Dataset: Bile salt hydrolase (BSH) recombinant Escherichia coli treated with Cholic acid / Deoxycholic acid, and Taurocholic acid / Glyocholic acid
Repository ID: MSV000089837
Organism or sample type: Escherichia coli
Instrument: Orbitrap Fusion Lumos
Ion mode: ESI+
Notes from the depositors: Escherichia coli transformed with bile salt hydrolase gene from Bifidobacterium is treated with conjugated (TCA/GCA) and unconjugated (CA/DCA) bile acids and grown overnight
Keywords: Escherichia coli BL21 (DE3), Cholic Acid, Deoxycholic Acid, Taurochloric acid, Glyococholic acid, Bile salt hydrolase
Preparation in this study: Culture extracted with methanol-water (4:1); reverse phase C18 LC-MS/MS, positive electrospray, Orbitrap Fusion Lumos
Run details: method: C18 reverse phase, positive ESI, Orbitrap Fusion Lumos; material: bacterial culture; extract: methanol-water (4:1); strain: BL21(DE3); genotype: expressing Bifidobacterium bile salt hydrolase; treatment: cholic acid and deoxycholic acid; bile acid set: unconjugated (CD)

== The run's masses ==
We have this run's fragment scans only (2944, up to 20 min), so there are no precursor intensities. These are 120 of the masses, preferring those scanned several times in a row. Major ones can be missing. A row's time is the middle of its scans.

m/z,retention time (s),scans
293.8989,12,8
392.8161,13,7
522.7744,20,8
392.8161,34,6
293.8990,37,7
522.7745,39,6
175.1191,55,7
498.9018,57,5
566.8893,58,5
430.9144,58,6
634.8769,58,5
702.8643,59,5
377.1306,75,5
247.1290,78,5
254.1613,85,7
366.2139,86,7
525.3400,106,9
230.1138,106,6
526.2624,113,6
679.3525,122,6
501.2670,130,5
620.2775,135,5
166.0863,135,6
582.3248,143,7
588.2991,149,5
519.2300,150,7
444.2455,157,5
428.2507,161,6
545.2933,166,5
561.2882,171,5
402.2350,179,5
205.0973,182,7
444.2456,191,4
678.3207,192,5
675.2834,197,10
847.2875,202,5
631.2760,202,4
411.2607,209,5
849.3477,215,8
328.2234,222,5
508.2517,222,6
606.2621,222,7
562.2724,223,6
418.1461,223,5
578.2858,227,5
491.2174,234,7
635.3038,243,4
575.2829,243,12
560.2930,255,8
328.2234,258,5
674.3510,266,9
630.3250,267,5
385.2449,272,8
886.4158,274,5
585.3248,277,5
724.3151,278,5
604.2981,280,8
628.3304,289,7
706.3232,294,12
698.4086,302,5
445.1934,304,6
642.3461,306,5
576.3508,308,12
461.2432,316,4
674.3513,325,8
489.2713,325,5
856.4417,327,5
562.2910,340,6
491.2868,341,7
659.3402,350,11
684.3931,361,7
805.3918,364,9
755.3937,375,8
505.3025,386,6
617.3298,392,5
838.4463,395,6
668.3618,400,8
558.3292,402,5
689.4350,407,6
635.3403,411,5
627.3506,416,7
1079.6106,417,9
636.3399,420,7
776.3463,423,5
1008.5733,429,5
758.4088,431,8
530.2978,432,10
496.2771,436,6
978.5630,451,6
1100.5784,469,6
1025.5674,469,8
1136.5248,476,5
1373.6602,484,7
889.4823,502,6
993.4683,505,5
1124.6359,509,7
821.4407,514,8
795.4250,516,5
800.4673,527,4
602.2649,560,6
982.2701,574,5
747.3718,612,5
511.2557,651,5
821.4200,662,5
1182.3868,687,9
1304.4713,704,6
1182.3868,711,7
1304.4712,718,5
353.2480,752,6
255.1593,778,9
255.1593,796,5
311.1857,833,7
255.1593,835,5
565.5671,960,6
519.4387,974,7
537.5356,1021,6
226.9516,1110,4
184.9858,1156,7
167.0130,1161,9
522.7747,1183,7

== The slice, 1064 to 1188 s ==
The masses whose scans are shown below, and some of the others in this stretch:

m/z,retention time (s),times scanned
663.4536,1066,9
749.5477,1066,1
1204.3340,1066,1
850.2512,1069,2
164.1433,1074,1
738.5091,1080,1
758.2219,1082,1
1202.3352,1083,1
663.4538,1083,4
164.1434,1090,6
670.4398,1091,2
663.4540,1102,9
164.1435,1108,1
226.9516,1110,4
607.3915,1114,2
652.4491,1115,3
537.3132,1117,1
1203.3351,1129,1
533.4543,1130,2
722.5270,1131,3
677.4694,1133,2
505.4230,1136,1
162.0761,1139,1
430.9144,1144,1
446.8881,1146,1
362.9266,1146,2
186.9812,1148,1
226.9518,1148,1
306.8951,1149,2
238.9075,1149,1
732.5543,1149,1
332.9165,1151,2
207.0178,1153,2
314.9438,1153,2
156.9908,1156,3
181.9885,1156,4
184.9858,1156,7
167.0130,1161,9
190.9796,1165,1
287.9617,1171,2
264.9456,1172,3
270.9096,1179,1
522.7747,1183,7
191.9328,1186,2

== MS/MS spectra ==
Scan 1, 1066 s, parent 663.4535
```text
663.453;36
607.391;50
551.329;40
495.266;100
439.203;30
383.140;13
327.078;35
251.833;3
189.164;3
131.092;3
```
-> Tentative: Tris(2,4-di-tert-butylphenyl)phosphate (C42H63O4P, [M+H]+), c1(OP(=O)(Oc2ccc(C(C)(C)C)cc2C(C)(C)C)Oc2ccc(C(C)(C)C)cc2C(C)(C)C)ccc(C(C)(C)C)cc1C(C)(C)C, or a close isomer.

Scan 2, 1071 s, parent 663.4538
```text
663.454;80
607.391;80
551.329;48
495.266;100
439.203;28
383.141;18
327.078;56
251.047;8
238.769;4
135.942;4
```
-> Tentative: Tris(2,4-di-tert-butylphenyl)phosphate (C42H63O4P, [M+H]+), CC(C)(C)c1cc(C(C)(C)C)ccc1OP(=O)(Oc1ccc(C(C)(C)C)cc1C(C)(C)C)Oc1ccc(C(C)(C)C)cc1C(C)(C)C, or a close isomer.

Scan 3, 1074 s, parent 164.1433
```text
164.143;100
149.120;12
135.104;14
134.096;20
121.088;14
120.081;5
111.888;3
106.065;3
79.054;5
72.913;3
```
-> Assigned ions: 134.096 C9H12N+, 120.081 C8H10N+, 106.065 C7H8N+, 79.054 C6H7+. Ion C11H18N+, likely [M+H]+ of C11H17N; structure open.

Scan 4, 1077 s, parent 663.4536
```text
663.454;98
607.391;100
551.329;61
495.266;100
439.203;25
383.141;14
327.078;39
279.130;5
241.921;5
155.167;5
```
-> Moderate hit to Tris(2,4-di-tert-butylphenyl)phosphate, CC(C)(C)c1ccc(OP(=O)(Oc2ccc(C(C)(C)C)cc2C(C)(C)C)Oc2ccc(C(C)(C)C)cc2C(C)(C)C)c(C(C)(C)C)c1; C42H63O4P as [M+H]+. The formula is firmer than the structure.

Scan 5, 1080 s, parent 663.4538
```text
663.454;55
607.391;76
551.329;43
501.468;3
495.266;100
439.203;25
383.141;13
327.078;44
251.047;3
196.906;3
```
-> [M+H]+ of C42H63O4P. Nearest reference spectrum Tris(2,4-di-tert-butylphenyl)phosphate, CC(C)(C)c1ccc(OP(=O)(Oc2ccc(C(C)(C)C)cc2C(C)(C)C)Oc2ccc(C(C)(C)C)cc2C(C)(C)C)c(C(C)(C)C)c1; the fit is partial, so an isomer is as likely.

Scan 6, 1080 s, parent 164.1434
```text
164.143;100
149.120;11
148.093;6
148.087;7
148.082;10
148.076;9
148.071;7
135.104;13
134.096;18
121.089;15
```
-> Ion formula C11H18N+; adduct and structure open.
Chance of each structure for C11H18N [M]+:
  (2-ethylphenyl)-trimethylazanium, CCc1ccccc1[N+](C)(C)C: 7%
  diethyl-methyl-phenylazanium, CC[N+](C)(CC)c1ccccc1: 6%
  ethyl-dimethyl-(2-methylphenyl)azanium, CC[N+](C)(C)c1ccccc1C: 4%
  ethyl-dimethyl-(4-methylphenyl)azanium, CC[N+](C)(C)c1ccc(C)cc1: 3%
  something else: 80%

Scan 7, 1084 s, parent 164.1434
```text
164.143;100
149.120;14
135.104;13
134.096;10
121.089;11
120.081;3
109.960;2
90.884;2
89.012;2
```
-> Ion C11H18N+, likely [M+H]+ of C11H17N; structure open.

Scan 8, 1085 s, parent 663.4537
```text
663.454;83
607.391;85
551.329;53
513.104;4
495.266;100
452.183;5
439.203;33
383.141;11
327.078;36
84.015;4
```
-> Peaks explained: 607.391 C38H56O4P+, 495.266 C30H40O4P+. Level 3: C42H63O4P | [M+H]+ | Tris(2,4-di-tert-butylphenyl)phosphate or isomer | c1(C(C)(C)C)ccc(OP(=O)(Oc2ccc(C(C)(C)C)cc2C(C)(C)C)Oc2ccc(C(C)(C)C)cc2C(C)(C)C)c(C(C)(C)C)c1

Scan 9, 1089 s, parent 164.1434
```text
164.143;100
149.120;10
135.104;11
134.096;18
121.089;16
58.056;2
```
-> Ion C11H18N+, likely [M+H]+ of C11H17N; structure open.

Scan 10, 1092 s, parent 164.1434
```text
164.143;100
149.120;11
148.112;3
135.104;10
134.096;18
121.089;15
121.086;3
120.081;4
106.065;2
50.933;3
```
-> Ion C11H18N+, likely [M+H]+ of C11H17N; structure open.

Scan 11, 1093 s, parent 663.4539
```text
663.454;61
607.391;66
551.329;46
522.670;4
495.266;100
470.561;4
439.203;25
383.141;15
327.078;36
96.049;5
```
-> [M+H]+ of C42H63O4P. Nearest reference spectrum Tris(2,4-di-tert-butylphenyl)phosphate, CC(C)(C)c1ccc(OP(=O)(Oc2ccc(C(C)(C)C)cc2C(C)(C)C)Oc2ccc(C(C)(C)C)cc2C(C)(C)C)c(C(C)(C)C)c1; the fit is partial, so an isomer is as likely.

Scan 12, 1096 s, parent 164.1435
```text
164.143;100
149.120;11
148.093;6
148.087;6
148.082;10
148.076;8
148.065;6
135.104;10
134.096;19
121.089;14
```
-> Ion formula C11H18N+; adduct and structure open.
Chance of each structure for C11H18N [M]+:
  (2-ethylphenyl)-trimethylazanium, CCc1ccccc1[N+](C)(C)C: 7%
  diethyl-methyl-phenylazanium, CC[N+](C)(CC)c1ccccc1: 6%
  ethyl-dimethyl-(2-methylphenyl)azanium, CC[N+](C)(C)c1ccccc1C: 4%
  ethyl-dimethyl-(4-methylphenyl)azanium, CC[N+](C)(C)c1ccc(C)cc1: 3%
  something else: 80%

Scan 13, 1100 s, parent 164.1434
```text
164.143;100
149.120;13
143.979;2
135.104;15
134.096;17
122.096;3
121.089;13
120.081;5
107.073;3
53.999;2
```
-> Ion C11H18N+, likely [M+H]+ of C11H17N; structure open.

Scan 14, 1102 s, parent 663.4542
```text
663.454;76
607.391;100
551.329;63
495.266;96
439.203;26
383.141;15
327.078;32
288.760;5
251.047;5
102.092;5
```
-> [M+H]+ of C42H63O4P. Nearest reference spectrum Tris(2,4-di-tert-butylphenyl)phosphate, CC(C)(C)c1ccc(OP(=O)(Oc2ccc(C(C)(C)C)cc2C(C)(C)C)Oc2ccc(C(C)(C)C)cc2C(C)(C)C)c(C(C)(C)C)c1; the fit is partial, so an isomer is as likely.

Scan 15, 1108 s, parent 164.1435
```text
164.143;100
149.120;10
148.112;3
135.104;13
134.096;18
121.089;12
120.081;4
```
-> Fragment formulas: 148.112 C10H14N+, 134.096 C9H12N+, 120.081 C8H10N+. Ion C11H18N+, likely [M+H]+ of C11H17N; structure open. Likely class: Pyridines and derivatives.

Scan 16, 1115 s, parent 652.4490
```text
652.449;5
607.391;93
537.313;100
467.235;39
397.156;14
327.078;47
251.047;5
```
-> Precursor loses C2H7N to 607.391. Ranked ion formulas (unconfirmed): C40H63NO4P+, score 0.16.

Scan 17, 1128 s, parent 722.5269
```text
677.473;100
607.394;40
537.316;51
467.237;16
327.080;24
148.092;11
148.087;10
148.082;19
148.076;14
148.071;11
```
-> Not annotated.

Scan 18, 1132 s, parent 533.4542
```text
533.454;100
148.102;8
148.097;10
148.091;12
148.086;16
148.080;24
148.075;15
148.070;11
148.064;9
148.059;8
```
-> Unassigned.

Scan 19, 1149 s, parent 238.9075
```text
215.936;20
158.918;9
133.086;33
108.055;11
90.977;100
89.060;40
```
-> Not annotated.

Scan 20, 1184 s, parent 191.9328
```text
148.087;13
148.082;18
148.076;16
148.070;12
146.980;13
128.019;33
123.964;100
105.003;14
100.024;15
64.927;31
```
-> Reads as inorganic or metal-containing ion. A better scan would help confirm this.

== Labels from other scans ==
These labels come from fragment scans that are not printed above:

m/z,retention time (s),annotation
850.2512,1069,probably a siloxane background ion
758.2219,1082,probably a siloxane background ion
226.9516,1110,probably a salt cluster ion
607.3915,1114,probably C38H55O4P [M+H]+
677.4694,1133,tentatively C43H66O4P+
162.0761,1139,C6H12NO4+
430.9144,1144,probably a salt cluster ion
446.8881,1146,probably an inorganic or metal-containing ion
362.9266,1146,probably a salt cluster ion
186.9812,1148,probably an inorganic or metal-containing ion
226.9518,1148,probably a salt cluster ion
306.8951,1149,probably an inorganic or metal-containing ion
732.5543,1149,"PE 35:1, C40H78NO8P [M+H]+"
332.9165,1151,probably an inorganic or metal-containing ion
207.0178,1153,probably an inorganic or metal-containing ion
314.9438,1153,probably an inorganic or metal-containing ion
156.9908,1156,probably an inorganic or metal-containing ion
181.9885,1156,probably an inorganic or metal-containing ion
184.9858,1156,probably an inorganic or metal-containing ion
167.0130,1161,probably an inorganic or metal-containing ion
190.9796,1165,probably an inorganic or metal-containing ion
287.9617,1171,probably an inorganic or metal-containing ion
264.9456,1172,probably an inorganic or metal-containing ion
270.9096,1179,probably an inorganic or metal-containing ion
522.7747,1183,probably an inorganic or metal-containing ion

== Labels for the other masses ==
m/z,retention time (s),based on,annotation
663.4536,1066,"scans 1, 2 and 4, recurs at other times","tentatively Tris(2,4-di-tert-butylphenyl)phosphate or an isomer, C42H63O4P [M+H]+, usually a lab contaminant (perhaps background, or a peak's tail)"
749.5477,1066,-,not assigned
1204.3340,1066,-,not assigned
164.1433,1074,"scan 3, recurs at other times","probably C11H17N [M+H]+ (perhaps background, or a peak's tail)"
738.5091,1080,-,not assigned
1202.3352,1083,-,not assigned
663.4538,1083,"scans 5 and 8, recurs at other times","tentatively Tris(2,4-di-tert-butylphenyl)phosphate or an isomer, C42H63O4P [M+H]+, usually a lab contaminant (perhaps background, or a peak's tail)"
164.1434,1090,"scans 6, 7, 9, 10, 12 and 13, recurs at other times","probably C11H17N [M+H]+ (perhaps background, or a peak's tail)"
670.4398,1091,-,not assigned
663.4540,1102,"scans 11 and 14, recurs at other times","tentatively Tris(2,4-di-tert-butylphenyl)phosphate or an isomer, C42H63O4P [M+H]+, usually a lab contaminant (perhaps background, or a peak's tail)"
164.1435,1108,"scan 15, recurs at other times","probably C11H17N [M+H]+ (perhaps background, or a peak's tail)"
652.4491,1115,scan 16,not assigned
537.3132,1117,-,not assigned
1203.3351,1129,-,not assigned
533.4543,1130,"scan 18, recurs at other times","not assigned (perhaps background, or a peak's tail)"
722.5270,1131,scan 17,not assigned
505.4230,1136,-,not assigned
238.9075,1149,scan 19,not assigned
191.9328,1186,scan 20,probably an inorganic or metal-containing ion